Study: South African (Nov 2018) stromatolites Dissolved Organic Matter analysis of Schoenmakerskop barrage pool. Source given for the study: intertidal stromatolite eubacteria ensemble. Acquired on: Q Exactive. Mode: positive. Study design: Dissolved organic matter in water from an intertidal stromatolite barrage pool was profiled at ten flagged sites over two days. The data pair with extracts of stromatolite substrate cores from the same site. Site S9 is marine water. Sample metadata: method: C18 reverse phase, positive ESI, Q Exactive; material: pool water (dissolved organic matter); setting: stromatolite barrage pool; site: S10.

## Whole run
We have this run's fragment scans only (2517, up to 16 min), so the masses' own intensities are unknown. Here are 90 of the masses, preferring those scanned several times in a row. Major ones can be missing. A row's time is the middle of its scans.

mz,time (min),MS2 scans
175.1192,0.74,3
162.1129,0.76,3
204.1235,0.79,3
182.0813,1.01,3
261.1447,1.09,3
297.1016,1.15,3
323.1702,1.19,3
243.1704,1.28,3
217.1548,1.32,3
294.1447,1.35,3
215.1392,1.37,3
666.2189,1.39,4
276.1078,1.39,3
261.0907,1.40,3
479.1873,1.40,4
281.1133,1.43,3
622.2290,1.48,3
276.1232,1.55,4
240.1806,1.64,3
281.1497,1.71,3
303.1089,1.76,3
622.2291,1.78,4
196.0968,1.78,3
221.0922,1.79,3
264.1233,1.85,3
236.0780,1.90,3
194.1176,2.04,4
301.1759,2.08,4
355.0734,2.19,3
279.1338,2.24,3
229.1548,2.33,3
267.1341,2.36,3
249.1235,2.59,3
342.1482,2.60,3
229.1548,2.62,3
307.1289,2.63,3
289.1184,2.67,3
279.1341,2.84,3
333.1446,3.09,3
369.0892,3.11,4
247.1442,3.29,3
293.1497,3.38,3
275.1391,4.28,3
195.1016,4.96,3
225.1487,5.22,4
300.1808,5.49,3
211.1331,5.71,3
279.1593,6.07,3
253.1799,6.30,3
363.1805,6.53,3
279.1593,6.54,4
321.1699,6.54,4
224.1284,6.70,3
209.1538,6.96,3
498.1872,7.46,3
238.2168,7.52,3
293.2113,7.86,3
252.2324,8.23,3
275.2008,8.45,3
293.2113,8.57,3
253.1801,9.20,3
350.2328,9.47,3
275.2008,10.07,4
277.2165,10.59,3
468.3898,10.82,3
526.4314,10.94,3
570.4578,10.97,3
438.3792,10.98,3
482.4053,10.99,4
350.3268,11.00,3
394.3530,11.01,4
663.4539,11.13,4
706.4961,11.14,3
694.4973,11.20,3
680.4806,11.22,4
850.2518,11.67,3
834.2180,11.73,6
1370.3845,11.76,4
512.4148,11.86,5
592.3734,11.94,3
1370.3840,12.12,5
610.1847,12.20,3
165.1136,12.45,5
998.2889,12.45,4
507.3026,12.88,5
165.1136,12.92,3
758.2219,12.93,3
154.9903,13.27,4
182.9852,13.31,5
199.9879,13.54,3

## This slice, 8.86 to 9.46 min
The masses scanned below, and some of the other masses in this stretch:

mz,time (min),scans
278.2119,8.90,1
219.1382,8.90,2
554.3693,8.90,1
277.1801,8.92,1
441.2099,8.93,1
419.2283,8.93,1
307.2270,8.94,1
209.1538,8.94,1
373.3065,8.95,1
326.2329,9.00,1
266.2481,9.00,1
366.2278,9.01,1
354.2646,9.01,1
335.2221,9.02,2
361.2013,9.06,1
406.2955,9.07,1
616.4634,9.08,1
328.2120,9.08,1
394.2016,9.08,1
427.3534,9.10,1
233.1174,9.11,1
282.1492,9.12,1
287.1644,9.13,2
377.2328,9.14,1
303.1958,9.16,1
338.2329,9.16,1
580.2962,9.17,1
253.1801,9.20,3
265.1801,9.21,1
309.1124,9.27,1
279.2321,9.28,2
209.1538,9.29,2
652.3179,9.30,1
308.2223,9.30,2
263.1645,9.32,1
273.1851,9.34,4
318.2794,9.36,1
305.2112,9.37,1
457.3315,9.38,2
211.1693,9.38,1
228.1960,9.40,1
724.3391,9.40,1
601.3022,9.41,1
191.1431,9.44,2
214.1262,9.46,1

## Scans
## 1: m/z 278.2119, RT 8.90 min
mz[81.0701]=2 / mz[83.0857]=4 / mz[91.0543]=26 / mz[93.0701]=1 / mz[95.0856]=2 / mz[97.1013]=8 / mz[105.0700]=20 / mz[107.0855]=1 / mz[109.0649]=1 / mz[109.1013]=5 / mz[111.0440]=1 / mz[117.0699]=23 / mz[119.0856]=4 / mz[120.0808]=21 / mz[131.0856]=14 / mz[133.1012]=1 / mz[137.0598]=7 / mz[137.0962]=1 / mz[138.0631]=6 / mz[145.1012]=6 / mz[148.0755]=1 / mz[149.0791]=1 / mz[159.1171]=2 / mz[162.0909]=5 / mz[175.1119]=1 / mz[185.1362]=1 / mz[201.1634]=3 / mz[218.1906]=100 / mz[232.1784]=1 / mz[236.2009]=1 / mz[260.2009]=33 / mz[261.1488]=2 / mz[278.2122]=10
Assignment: Likely formula C17H27NO2 ([M+H]+, ion C17H28NO2+).
Chance of each structure for C17H27NO2 [M+H]+: CCCCCCC(O)C(Cc1ccccc1)NC(C)=O (in silico) (12%); none of these (88%)
Peak assignments: 91.0543: C7H7+; 97.1013: C7H13+; 105.0700: C8H9+; 109.1013: C8H13+; 117.0699: C9H9+; 119.0856: C9H11+; 120.0808: C8H10N+; 131.0856: C10H11+; 137.0598: C8H9O2+; 145.1012: C11H13+; 162.0909: C10H12NO+; 218.1906: C15H24N+ (loss of C2H4O2); 260.2009: C17H26NO+ (loss of H2O); 278.2122: C17H28NO2+ (precursor)

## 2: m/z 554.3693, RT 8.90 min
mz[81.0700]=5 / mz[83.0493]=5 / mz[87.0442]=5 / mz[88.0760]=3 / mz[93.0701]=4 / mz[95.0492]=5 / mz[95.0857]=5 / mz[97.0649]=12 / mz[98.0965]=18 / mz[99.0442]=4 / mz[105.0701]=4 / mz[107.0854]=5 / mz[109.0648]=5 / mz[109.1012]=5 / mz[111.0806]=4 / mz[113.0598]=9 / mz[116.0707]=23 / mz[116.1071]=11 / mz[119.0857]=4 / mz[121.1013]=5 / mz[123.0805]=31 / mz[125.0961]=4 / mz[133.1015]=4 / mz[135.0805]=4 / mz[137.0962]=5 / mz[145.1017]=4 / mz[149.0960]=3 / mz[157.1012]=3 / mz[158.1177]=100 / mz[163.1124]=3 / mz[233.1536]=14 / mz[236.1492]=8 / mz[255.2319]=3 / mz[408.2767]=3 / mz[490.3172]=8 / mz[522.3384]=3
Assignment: Likely formula C30H51NO8 ([M+H]+, ion C30H52NO8+). Likely class: Organooxygen compounds.
Chance of each structure: CCC1OC(=O)C(C)=CC(C)C(OC2OC(C)CC(N(C)C)C2O)C(C)(OC)CC(C)C(=O)C(C)=CC1(C)O as [M+H]+ (25%); CCC1OC(=O)C(C)C(O)C(C)C(OC2OC(C)CC(N(C)C)C2O)C(C)(OC)CC(C)C(=O)C(C)=CC1(C)O as [M+H-H2O]+ (6%); CCC1OC(=O)C(C)C(O)C(C)C(OC2OC(C)CC(N(C)C)C2O)C(C)(OC)CC(C)=C2OC1(C)C=C2C as [M+H]+ (6%); CCC1OC(=O)C(C)C(=O)C(C)C(OC2OC(C)CC(N(C)C)C2O)C(C)(OC)CC(C)C(=O)C(C)=CC1C as [M+H]+ (in silico) (3%); none of these (60%)
Peak assignments: 81.0700: C6H9+; 83.0493: C5H7O+; 87.0442: C4H7O2+; 95.0492: C6H7O+; 95.0857: C7H11+; 97.0649: C6H9O+; 98.0965: C6H12N+; 107.0854: C8H11+; 109.0648: C7H9O+; 109.1012: C8H13+; 113.0598: C6H9O2+; 116.0707: C5H10NO2+; 116.1071: C6H14NO+; 119.0857: C9H11+; 123.0805: C8H11O+; 125.0961: C8H13O+; 135.0805: C9H11O+; 137.0962: C9H13O+; 145.1017: C11H13+; 158.1177: C8H16NO2+; 233.1536: C15H21O2+; 236.1492: C10H22NO5+; 490.3172: C28H44NO6+

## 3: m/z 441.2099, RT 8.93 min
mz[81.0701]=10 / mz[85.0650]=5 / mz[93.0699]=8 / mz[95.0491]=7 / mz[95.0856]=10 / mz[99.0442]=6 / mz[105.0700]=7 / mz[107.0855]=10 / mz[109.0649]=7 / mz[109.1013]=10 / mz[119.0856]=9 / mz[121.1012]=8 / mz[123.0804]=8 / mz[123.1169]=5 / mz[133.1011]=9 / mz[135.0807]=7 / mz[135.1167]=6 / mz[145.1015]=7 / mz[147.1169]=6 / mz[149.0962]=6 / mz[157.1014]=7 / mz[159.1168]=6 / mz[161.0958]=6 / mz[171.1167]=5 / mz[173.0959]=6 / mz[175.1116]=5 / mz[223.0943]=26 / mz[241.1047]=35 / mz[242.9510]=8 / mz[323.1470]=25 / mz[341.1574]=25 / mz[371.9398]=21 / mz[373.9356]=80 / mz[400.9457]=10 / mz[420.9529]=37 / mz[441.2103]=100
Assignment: Likely formula C20H34O9 ([M+Na]+, ion C20H34NaO9+). This scan alone may not settle the call.
Peak assignments: 81.0701: C6H9+; 85.0650: C5H9O+; 93.0699: C7H9+; 95.0491: C6H7O+; 95.0856: C7H11+; 99.0442: C5H7O2+; 105.0700: C8H9+; 107.0855: C8H11+; 109.0649: C7H9O+; 109.1013: C8H13+; 119.0856: C9H11+; 123.0804: C8H11O+; 123.1169: C9H15+; 133.1011: C10H13+; 135.0807: C9H11O+; 135.1167: C10H15+; 145.1015: C11H13+; 147.1169: C11H15+; 149.0962: C10H13O+; 157.1014: C12H13+; 159.1168: C12H15+; 161.0958: C11H13O+; 171.1167: C13H15+; 173.0959: C12H13O+; 175.1116: C12H15O+; 223.0943: C10H16NaO4+; 241.1047: C10H18NaO5+; 323.1470: C15H24NaO6+; 341.1574: C15H26NaO7+; 441.2103: C20H34NaO9+ (precursor)

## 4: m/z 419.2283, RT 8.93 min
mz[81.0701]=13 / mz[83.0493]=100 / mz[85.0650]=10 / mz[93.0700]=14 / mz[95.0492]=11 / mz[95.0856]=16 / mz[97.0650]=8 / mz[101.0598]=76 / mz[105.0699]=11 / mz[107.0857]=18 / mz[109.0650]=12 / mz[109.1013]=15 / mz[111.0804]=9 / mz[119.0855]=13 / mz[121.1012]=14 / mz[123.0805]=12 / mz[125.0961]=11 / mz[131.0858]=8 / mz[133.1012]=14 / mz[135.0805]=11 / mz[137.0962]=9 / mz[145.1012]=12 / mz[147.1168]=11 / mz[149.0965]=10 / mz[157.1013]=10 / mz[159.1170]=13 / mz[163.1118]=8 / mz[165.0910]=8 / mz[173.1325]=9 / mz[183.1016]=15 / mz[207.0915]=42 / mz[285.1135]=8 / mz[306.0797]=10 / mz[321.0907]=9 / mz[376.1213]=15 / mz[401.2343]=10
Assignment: Elutes with scan 3, and together they fit one molecule, C20H34O9, as [M+Na]+ there and [M+H]+ here. That would make the ion C20H35O9+.
Peak assignments: 81.0701: C6H9+; 83.0493: C5H7O+; 85.0650: C5H9O+; 93.0700: C7H9+; 95.0492: C6H7O+; 95.0856: C7H11+; 97.0650: C6H9O+; 101.0598: C5H9O2+; 105.0699: C8H9+; 107.0857: C8H11+; 109.0650: C7H9O+; 109.1013: C8H13+; 111.0804: C7H11O+; 119.0855: C9H11+; 123.0805: C8H11O+; 125.0961: C8H13O+; 131.0858: C10H11+; 133.1012: C10H13+; 135.0805: C9H11O+; 137.0962: C9H13O+; 145.1012: C11H13+; 147.1168: C11H15+; 149.0965: C10H13O+; 157.1013: C12H13+; 159.1170: C12H15+; 163.1118: C11H15O+; 165.0910: C10H13O2+; 173.1325: C13H17+; 183.1016: C10H15O3+

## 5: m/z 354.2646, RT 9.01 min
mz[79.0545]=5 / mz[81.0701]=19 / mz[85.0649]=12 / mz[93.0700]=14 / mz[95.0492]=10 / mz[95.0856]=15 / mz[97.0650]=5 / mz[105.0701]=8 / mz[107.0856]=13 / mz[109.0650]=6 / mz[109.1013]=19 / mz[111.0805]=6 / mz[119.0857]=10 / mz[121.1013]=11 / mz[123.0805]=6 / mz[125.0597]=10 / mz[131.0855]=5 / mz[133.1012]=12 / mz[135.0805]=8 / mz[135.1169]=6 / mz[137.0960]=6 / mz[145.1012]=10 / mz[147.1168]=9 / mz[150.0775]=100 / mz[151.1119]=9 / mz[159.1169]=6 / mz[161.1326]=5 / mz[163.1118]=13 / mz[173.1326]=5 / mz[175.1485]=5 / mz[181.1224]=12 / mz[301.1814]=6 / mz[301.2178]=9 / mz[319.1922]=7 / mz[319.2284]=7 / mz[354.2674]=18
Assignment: Ion formula probably C20H36NO4+. This spectrum alone may not be enough to confirm it.
Peak assignments: 79.0545: C6H7+; 81.0701: C6H9+; 85.0649: C5H9O+; 93.0700: C7H9+; 95.0492: C6H7O+; 95.0856: C7H11+; 97.0650: C6H9O+; 105.0701: C8H9+; 107.0856: C8H11+; 109.0650: C7H9O+; 109.1013: C8H13+; 111.0805: C7H11O+; 119.0857: C9H11+; 123.0805: C8H11O+; 125.0597: C7H9O2+; 131.0855: C10H11+; 133.1012: C10H13+; 135.0805: C9H11O+; 135.1169: C10H15+; 137.0960: C9H13O+; 145.1012: C11H13+; 147.1168: C11H15+; 151.1119: C10H15O+; 159.1169: C12H15+; 161.1326: C12H17+; 163.1118: C11H15O+; 173.1326: C13H17+; 175.1485: C13H19+; 181.1224: C11H17O2+; 354.2674: C20H36NO4+ (precursor)

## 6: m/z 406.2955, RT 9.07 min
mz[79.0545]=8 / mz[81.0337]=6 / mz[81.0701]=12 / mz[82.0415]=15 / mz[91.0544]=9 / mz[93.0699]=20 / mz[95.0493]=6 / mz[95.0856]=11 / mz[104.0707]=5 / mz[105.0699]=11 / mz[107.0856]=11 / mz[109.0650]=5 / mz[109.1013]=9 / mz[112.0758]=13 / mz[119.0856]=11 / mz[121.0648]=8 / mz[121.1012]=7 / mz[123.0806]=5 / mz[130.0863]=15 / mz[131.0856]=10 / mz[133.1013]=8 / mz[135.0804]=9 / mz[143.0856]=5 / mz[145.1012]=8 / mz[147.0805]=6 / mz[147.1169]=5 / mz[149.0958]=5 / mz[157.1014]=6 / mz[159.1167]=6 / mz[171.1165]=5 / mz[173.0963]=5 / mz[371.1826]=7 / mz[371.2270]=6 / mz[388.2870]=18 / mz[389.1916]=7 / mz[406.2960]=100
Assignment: Likely formula C24H39NO4 ([M+H]+, ion C24H40NO4+).
Chance of each structure for C24H39NO4 [M+H]+: CC12CCC3C(CCC4CC(=O)C(=CN(CCO)CCO)CC43C)C1CCC2O (19%); none of these (81%)
Peak assignments: 79.0545: C6H7+; 81.0337: C5H5O+; 81.0701: C6H9+; 91.0544: C7H7+; 93.0699: C7H9+; 95.0493: C6H7O+; 95.0856: C7H11+; 104.0707: C4H10NO2+; 105.0699: C8H9+; 107.0856: C8H11+; 109.0650: C7H9O+; 109.1013: C8H13+; 112.0758: C6H10NO+; 119.0856: C9H11+; 121.0648: C8H9O+; 123.0806: C8H11O+; 130.0863: C6H12NO2+; 131.0856: C10H11+; 133.1013: C10H13+; 135.0804: C9H11O+; 143.0856: C11H11+; 145.1012: C11H13+; 147.0805: C10H11O+; 147.1169: C11H15+; 149.0958: C10H13O+; 157.1014: C12H13+; 159.1167: C12H15+; 171.1165: C13H15+; 173.0963: C12H13O+; 406.2960: C24H40NO4+ (precursor)

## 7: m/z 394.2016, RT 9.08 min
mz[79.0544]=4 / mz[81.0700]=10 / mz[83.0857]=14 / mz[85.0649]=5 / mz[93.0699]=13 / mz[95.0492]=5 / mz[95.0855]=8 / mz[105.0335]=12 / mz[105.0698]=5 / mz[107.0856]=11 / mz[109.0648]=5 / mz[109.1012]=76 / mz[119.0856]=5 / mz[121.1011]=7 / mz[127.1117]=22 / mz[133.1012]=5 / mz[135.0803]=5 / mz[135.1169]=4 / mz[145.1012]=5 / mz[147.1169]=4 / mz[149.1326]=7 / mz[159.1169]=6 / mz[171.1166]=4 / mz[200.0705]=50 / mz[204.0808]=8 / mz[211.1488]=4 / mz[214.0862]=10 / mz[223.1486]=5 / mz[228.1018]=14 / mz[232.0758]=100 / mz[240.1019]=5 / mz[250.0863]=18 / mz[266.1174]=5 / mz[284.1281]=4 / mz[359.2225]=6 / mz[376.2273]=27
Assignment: Ion formula probably C24H28NO4+. This ion alone may not settle the call.
Peak assignments: 79.0544: C6H7+; 81.0700: C6H9+; 83.0857: C6H11+; 85.0649: C5H9O+; 93.0699: C7H9+; 95.0492: C6H7O+; 95.0855: C7H11+; 105.0335: C7H5O+; 105.0698: C8H9+; 107.0856: C8H11+; 109.0648: C7H9O+; 109.1012: C8H13+; 119.0856: C9H11+; 127.1117: C8H15O+; 133.1012: C10H13+; 135.0803: C9H11O+; 135.1169: C10H15+; 145.1012: C11H13+; 147.1169: C11H15+; 149.1326: C11H17+; 159.1169: C12H15+; 171.1166: C13H15+; 200.0705: C12H10NO2+; 204.0808: C15H10N+; 211.1488: C16H19+; 214.0862: C13H12NO2+; 223.1486: C17H19+; 228.1018: C14H14NO2+; 232.0758: C16H10NO+; 240.1019: C15H14NO2+; 250.0863: C16H12NO2+; 266.1174: C17H16NO2+; 284.1281: C17H18NO3+

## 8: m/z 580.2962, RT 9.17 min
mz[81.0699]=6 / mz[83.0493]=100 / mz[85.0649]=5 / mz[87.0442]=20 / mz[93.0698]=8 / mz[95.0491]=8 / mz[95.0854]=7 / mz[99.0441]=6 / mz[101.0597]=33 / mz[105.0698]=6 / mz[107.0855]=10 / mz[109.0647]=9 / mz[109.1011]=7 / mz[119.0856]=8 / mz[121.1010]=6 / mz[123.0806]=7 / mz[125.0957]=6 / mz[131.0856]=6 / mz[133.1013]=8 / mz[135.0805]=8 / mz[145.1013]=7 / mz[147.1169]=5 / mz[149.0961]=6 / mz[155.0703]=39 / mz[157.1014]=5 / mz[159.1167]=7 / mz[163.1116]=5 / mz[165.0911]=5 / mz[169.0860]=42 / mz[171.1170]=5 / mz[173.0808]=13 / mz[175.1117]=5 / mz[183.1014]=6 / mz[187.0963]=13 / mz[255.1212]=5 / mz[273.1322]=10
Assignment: Likely formula C26H42O13 ([M+NH4]+, ion C26H46NO13+).
Peak assignments: 81.0699: C6H9+; 83.0493: C5H7O+; 85.0649: C5H9O+; 87.0442: C4H7O2+; 93.0698: C7H9+; 95.0491: C6H7O+; 95.0854: C7H11+; 99.0441: C5H7O2+; 101.0597: C5H9O2+; 105.0698: C8H9+; 107.0855: C8H11+; 109.0647: C7H9O+; 109.1011: C8H13+; 119.0856: C9H11+; 123.0806: C8H11O+; 125.0957: C8H13O+; 131.0856: C10H11+; 133.1013: C10H13+; 135.0805: C9H11O+; 145.1013: C11H13+; 147.1169: C11H15+; 149.0961: C10H13O+; 155.0703: C8H11O3+; 157.1014: C12H13+; 159.1167: C12H15+; 163.1116: C11H15O+; 165.0911: C10H13O2+; 169.0860: C9H13O3+; 171.1170: C13H15+; 173.0808: C8H13O4+; 175.1117: C12H15O+; 183.1014: C10H15O3+; 187.0963: C9H15O4+

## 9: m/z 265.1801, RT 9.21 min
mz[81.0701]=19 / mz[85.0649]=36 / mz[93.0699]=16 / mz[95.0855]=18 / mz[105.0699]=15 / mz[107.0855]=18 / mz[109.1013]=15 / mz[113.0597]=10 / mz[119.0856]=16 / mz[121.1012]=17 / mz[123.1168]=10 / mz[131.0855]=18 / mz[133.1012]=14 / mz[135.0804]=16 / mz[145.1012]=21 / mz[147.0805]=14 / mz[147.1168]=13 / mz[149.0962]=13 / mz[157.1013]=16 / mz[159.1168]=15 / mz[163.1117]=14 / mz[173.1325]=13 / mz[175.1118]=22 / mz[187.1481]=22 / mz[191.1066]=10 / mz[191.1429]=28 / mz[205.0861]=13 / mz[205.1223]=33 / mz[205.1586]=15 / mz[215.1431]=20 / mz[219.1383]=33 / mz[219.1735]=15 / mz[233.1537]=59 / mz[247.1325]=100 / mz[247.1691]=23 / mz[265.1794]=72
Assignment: Composition C16H25O3+; not identified further.
Peak assignments: 81.0701: C6H9+; 85.0649: C5H9O+; 93.0699: C7H9+; 95.0855: C7H11+; 105.0699: C8H9+; 107.0855: C8H11+; 109.1013: C8H13+; 113.0597: C6H9O2+; 119.0856: C9H11+; 123.1168: C9H15+; 131.0855: C10H11+; 133.1012: C10H13+; 135.0804: C9H11O+; 145.1012: C11H13+; 147.0805: C10H11O+; 147.1168: C11H15+; 149.0962: C10H13O+; 159.1168: C12H15+; 163.1117: C11H15O+; 173.1325: C13H17+ (loss of C3H8O3); 175.1118: C12H15O+ (loss of C4H10O2); 187.1481: C14H19+ (loss of C2H6O3); 191.1066: C12H15O2+ (loss of C4H10O); 191.1429: C13H19O+ (loss of C3H6O2); 205.1223: C13H17O2+ (loss of C3H8O); 205.1586: C14H21O+ (loss of C2H4O2); 215.1431: C15H19O+; 219.1383: C14H19O2+ (loss of C2H6O); 219.1735: C15H23O+ (loss of CH2O2); 233.1537: C15H21O2+ (loss of CH4O); 247.1691: C16H23O2+ (loss of H2O); 265.1794: C16H25O3+ (precursor)

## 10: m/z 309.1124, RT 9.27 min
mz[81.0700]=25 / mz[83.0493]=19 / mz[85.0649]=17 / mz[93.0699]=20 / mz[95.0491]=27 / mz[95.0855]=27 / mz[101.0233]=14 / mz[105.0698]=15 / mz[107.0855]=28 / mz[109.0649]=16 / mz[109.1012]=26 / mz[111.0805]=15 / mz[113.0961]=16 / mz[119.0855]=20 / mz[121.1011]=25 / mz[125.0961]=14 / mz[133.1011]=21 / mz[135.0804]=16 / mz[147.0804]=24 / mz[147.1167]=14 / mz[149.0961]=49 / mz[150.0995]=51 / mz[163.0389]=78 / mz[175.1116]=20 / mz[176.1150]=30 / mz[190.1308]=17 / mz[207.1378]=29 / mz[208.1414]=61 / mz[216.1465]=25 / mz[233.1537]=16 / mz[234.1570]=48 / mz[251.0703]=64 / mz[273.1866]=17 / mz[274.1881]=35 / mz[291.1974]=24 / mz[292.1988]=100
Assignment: Likely formula C19H16O4 ([M+H]+, ion C19H17O4+).

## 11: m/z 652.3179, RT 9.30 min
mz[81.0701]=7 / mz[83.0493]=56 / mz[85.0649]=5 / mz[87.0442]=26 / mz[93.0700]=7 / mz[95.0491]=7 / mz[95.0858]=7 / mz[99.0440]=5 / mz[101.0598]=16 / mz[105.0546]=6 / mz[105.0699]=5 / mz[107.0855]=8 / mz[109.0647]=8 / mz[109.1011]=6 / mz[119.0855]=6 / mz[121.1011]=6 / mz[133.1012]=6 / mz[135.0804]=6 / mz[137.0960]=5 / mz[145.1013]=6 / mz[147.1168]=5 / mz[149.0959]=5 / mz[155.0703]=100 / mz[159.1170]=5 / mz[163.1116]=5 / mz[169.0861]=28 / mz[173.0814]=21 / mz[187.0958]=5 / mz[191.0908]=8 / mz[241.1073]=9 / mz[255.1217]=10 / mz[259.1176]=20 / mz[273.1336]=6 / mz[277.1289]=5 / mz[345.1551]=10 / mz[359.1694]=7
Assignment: Likely formula C29H46O15 ([M+NH4]+, ion C29H50NO15+). Likely class: Carboxylic acids and derivatives.
Peak assignments: 81.0701: C6H9+; 83.0493: C5H7O+; 85.0649: C5H9O+; 87.0442: C4H7O2+; 93.0700: C7H9+; 95.0491: C6H7O+; 95.0858: C7H11+; 99.0440: C5H7O2+; 101.0598: C5H9O2+; 105.0546: C4H9O3+; 105.0699: C8H9+; 107.0855: C8H11+; 109.0647: C7H9O+; 109.1011: C8H13+; 119.0855: C9H11+; 133.1012: C10H13+; 135.0804: C9H11O+; 137.0960: C9H13O+; 145.1013: C11H13+; 147.1168: C11H15+; 149.0959: C10H13O+; 155.0703: C8H11O3+; 159.1170: C12H15+; 163.1116: C11H15O+; 169.0861: C9H13O3+; 173.0814: C8H13O4+; 187.0958: C9H15O4+; 191.0908: C8H15O5+; 241.1073: C12H17O5+; 255.1217: C13H19O5+; 259.1176: C12H19O6+; 273.1336: C13H21O6+; 277.1289: C12H21O7+; 345.1551: C16H25O8+; 359.1694: C17H27O8+

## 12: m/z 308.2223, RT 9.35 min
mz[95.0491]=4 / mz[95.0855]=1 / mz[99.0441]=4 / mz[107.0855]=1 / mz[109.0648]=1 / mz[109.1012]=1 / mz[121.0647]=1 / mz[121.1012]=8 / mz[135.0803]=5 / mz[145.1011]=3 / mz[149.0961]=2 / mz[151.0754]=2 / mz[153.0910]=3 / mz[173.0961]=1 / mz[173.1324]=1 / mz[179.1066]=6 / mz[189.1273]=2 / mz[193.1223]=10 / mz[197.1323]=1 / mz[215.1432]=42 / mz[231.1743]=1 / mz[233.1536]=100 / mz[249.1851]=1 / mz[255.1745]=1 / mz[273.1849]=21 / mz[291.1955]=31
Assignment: Composition C18H30NO3+; not identified further.
Peak assignments: 95.0491: C6H7O+; 99.0441: C5H7O2+; 135.0803: C9H11O+; 179.1066: C11H15O2+; 193.1223: C12H17O2+; 215.1432: C15H19O+; 233.1536: C15H21O2+ (loss of C3H9NO); 273.1849: C18H25O2+ (loss of H2O + NH3); 291.1955: C18H27O3+ (loss of NH3)

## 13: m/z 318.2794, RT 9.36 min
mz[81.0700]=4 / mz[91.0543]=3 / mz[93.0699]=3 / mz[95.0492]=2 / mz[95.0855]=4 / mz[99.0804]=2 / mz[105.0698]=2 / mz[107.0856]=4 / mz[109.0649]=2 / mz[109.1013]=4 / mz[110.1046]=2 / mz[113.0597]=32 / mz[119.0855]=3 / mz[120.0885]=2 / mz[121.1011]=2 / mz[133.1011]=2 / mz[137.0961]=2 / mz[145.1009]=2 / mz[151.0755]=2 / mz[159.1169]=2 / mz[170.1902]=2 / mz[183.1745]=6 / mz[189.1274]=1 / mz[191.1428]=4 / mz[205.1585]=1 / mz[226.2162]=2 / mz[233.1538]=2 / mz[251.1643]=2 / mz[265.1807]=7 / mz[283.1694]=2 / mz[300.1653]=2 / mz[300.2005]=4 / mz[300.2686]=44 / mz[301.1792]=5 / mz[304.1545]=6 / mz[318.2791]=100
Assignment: Composition C21H36NO+; not identified further.
Peak assignments: 81.0700: C6H9+; 91.0543: C7H7+; 93.0699: C7H9+; 95.0492: C6H7O+; 95.0855: C7H11+; 99.0804: C6H11O+; 105.0698: C8H9+; 107.0856: C8H11+; 109.0649: C7H9O+; 109.1013: C8H13+; 119.0855: C9H11+; 133.1011: C10H13+; 137.0961: C9H13O+; 145.1009: C11H13+; 170.1902: C11H24N+; 183.1745: C12H23O+; 191.1428: C13H19O+; 300.2686: C21H34N+ (loss of H2O); 318.2791: C21H36NO+ (precursor)

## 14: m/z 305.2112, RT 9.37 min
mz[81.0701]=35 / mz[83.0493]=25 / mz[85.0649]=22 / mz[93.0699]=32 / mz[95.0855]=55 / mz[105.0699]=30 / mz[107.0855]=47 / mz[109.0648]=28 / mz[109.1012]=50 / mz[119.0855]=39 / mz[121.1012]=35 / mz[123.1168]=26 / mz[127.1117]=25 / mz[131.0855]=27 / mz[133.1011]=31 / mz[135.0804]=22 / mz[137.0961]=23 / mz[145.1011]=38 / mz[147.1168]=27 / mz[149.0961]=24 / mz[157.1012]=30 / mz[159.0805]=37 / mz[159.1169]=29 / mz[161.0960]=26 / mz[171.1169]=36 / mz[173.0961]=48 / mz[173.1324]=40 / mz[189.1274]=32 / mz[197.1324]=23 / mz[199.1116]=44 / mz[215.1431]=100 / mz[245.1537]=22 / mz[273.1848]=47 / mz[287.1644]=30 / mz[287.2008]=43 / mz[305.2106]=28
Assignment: Composition C19H29O3+; not identified further.
Peak assignments: 81.0701: C6H9+; 83.0493: C5H7O+; 85.0649: C5H9O+; 93.0699: C7H9+; 95.0855: C7H11+; 105.0699: C8H9+; 107.0855: C8H11+; 109.0648: C7H9O+; 109.1012: C8H13+; 119.0855: C9H11+; 123.1168: C9H15+; 127.1117: C8H15O+; 131.0855: C10H11+; 133.1011: C10H13+; 135.0804: C9H11O+; 137.0961: C9H13O+; 145.1011: C11H13+; 147.1168: C11H15+; 149.0961: C10H13O+; 157.1012: C12H13+; 159.0805: C11H11O+; 159.1169: C12H15+; 161.0960: C11H13O+; 171.1169: C13H15+; 173.0961: C12H13O+; 173.1324: C13H17+; 189.1274: C13H17O+; 215.1431: C15H19O+ (loss of C4H10O2); 245.1537: C16H21O2+ (loss of C3H8O); 273.1848: C18H25O2+ (loss of CH4O); 287.2008: C19H27O2+ (loss of H2O); 305.2106: C19H29O3+ (precursor)

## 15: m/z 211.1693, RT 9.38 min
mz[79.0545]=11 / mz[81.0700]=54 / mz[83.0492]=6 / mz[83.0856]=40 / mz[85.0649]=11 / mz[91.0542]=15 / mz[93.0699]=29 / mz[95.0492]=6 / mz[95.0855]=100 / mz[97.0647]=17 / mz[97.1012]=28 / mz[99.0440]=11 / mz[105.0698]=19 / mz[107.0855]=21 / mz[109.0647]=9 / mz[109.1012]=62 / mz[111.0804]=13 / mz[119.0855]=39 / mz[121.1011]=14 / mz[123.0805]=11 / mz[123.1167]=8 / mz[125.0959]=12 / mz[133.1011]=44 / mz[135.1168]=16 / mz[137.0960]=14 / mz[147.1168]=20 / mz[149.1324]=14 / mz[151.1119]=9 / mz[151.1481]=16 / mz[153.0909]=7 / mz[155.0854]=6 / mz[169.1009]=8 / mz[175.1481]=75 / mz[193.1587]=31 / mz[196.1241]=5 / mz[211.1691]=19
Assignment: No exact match. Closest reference: 3-hydroxylauric acid, CCCCCCCCCC(O)CC(=O)O ([M+H-H2O]+ 199.1693), shifted by +12.0000 (+C). That gives C13H23O2+. Treat the relationship as a lead only.
Peak assignments: 79.0545: C6H7+; 81.0700: C6H9+; 83.0492: C5H7O+; 83.0856: C6H11+; 85.0649: C5H9O+; 91.0542: C7H7+; 93.0699: C7H9+; 95.0492: C6H7O+; 95.0855: C7H11+; 97.0647: C6H9O+; 97.1012: C7H13+; 99.0440: C5H7O2+; 105.0698: C8H9+; 107.0855: C8H11+; 109.0647: C7H9O+; 109.1012: C8H13+; 111.0804: C7H11O+; 123.0805: C8H11O+ (loss of C5H12O); 123.1167: C9H15+ (loss of C4H8O2); 125.0959: C8H13O+ (loss of C5H10O); 133.1011: C10H13+; 135.1168: C10H15+ (loss of C3H8O2); 137.0960: C9H13O+ (loss of C4H10O); 147.1168: C11H15+; 149.1324: C11H17+ (loss of C2H6O2); 151.1119: C10H15O+ (loss of C3H8O); 151.1481: C11H19+ (loss of C2H4O2); 175.1481: C13H19+ (loss of 2 H2O); 193.1587: C13H21O+ (loss of H2O); 211.1691: C13H23O2+ (precursor)

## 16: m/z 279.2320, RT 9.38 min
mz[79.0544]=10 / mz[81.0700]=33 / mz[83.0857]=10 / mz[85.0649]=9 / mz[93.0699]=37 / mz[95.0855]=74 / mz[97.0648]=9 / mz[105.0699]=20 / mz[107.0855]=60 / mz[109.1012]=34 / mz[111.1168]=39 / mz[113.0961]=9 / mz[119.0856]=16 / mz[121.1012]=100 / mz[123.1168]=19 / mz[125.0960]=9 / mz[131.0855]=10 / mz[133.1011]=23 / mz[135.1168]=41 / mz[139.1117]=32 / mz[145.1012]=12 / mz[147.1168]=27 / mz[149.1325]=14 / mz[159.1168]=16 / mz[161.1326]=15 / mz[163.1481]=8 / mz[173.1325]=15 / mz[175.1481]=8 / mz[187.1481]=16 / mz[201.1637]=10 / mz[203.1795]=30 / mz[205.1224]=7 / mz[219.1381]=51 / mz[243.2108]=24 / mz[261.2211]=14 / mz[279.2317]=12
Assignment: Composition C18H31O2+; not identified further.
Peak assignments: 79.0544: C6H7+; 81.0700: C6H9+; 83.0857: C6H11+; 85.0649: C5H9O+; 93.0699: C7H9+; 95.0855: C7H11+; 97.0648: C6H9O+; 105.0699: C8H9+; 107.0855: C8H11+; 109.1012: C8H13+; 111.1168: C8H15+; 113.0961: C7H13O+; 119.0856: C9H11+; 123.1168: C9H15+; 125.0960: C8H13O+; 131.0855: C10H11+; 133.1011: C10H13+; 135.1168: C10H15+; 139.1117: C9H15O+; 145.1012: C11H13+; 147.1168: C11H15+; 149.1325: C11H17+; 161.1326: C12H17+; 163.1481: C12H19+; 175.1481: C13H19+; 201.1637: C15H21+; 203.1795: C15H23+ (loss of C3H8O2); 243.2108: C18H27+ (loss of 2 H2O); 261.2211: C18H29O+ (loss of H2O); 279.2317: C18H31O2+ (precursor)

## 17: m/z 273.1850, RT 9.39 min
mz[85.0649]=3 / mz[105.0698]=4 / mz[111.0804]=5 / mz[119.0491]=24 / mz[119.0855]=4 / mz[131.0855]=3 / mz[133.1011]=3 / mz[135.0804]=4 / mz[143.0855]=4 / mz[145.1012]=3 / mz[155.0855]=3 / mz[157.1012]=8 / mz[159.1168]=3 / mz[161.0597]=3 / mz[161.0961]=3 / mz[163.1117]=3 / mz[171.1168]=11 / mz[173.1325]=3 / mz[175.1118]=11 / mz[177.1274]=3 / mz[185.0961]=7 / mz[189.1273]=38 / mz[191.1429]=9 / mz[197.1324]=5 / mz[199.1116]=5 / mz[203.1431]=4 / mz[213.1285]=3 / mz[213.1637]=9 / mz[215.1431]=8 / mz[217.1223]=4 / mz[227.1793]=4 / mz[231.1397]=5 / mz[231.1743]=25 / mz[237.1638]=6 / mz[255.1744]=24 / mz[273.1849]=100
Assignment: Composition C18H25O2+; not identified further.
Peak assignments: 85.0649: C5H9O+; 105.0698: C8H9+; 111.0804: C7H11O+; 119.0491: C8H7O+; 119.0855: C9H11+; 131.0855: C10H11+; 133.1011: C10H13+; 135.0804: C9H11O+; 143.0855: C11H11+; 145.1012: C11H13+; 155.0855: C12H11+; 157.1012: C12H13+; 159.1168: C12H15+; 161.0597: C10H9O2+; 161.0961: C11H13O+; 163.1117: C11H15O+; 171.1168: C13H15+; 173.1325: C13H17+; 175.1118: C12H15O+ (loss of C6H10O); 177.1274: C12H17O+ (loss of C6H8O); 185.0961: C13H13O+ (loss of C5H12O); 189.1273: C13H17O+ (loss of C5H8O); 191.1429: C13H19O+ (loss of C5H6O); 197.1324: C15H17+ (loss of C3H8O2); 199.1116: C14H15O+ (loss of C4H10O); 203.1431: C14H19O+ (loss of C4H6O); 213.1637: C16H21+ (loss of C2H4O2); 215.1431: C15H19O+ (loss of C3H6O); 217.1223: C14H17O2+ (loss of C4H8); 227.1793: C17H23+ (loss of CH2O2); 231.1743: C16H23O+ (loss of C2H2O); 237.1638: C18H21+ (loss of 2 H2O); 255.1744: C18H23O+ (loss of H2O); 273.1849: C18H25O2+ (precursor)

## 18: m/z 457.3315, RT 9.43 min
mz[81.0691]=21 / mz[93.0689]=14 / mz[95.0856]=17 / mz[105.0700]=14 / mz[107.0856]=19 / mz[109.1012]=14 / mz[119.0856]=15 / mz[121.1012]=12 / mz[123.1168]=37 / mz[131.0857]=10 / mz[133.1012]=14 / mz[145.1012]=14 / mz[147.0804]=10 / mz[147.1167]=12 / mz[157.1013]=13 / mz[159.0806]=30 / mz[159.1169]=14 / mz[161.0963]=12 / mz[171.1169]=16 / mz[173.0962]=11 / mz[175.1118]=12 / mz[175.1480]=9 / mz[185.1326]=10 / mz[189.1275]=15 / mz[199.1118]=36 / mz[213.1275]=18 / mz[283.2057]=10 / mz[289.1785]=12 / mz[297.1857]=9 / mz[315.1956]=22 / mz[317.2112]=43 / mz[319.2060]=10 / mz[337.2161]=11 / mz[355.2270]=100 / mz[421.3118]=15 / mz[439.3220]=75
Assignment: Composition C29H45O4+; not identified further.
Peak assignments: 81.0691: C6H9+; 93.0689: C7H9+; 95.0856: C7H11+; 105.0700: C8H9+; 107.0856: C8H11+; 109.1012: C8H13+; 119.0856: C9H11+; 123.1168: C9H15+; 131.0857: C10H11+; 133.1012: C10H13+; 145.1012: C11H13+; 147.0804: C10H11O+; 147.1167: C11H15+; 157.1013: C12H13+; 159.0806: C11H11O+; 159.1169: C12H15+; 161.0963: C11H13O+; 171.1169: C13H15+; 173.0962: C12H13O+; 175.1118: C12H15O+; 175.1480: C13H19+; 185.1326: C14H17+; 189.1275: C13H17O+; 199.1118: C14H15O+; 213.1275: C15H17O+; 283.2057: C20H27O+; 297.1857: C20H25O2+; 315.1956: C20H27O3+; 317.2112: C20H29O3+; 355.2270: C23H31O3+; 439.3220: C29H43O3+ (loss of H2O)

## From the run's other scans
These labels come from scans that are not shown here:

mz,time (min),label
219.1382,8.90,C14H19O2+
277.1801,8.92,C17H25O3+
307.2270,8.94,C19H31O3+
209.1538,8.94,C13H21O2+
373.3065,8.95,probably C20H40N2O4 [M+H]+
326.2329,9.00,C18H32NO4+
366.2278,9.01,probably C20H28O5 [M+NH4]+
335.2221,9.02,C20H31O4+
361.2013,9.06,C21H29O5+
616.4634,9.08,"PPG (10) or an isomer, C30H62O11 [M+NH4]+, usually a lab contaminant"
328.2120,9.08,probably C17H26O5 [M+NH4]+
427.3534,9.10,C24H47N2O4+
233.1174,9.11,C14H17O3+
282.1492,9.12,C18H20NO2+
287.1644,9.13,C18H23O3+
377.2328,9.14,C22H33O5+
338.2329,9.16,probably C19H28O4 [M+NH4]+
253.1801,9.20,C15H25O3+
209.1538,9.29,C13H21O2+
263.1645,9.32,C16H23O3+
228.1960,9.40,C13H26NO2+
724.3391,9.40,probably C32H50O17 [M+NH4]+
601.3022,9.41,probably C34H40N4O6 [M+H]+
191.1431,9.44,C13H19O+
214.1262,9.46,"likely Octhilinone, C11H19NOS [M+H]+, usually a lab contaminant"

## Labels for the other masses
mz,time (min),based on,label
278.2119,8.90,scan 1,probably C17H27NO2 [M+H]+
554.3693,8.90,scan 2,probably C30H51NO8 [M+H]+
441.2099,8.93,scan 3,probably C20H34O9 [M+Na]+
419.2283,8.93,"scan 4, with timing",probably [M+H]+ of the molecule that gives 441.2099 (C20H34O9)
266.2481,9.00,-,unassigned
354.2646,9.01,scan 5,tentatively C20H36NO4+
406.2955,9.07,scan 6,probably C24H39NO4 [M+H]+
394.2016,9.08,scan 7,tentatively C24H28NO4+
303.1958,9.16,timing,probably [M+H-H2O]+ of the molecule that gives 338.2329 (C19H28O4)
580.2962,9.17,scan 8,probably C26H42O13 [M+NH4]+
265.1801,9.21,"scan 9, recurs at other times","C16H25O3+ (perhaps background, or a peak's tail)"
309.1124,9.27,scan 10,probably C19H16O4 [M+H]+
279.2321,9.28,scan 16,C18H31O2+
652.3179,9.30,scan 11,probably C29H46O15 [M+NH4]+
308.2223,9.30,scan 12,C18H30NO3+
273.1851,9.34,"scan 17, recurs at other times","C18H25O2+ (perhaps background, or a peak's tail)"
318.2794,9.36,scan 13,C21H36NO+
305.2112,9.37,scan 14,C19H29O3+
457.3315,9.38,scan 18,C29H45O4+
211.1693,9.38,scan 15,C13H23O2+

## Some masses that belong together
- At 8.93 min, 2 masses probably come from one molecule, C20H34O9: 441.2099 [M+Na]+ and 419.2283 [M+H]+.
- At 9.16 min, 2 masses probably come from one molecule, C19H28O4: 338.2329 [M+NH4]+ and 303.1958 [M+H-H2O]+.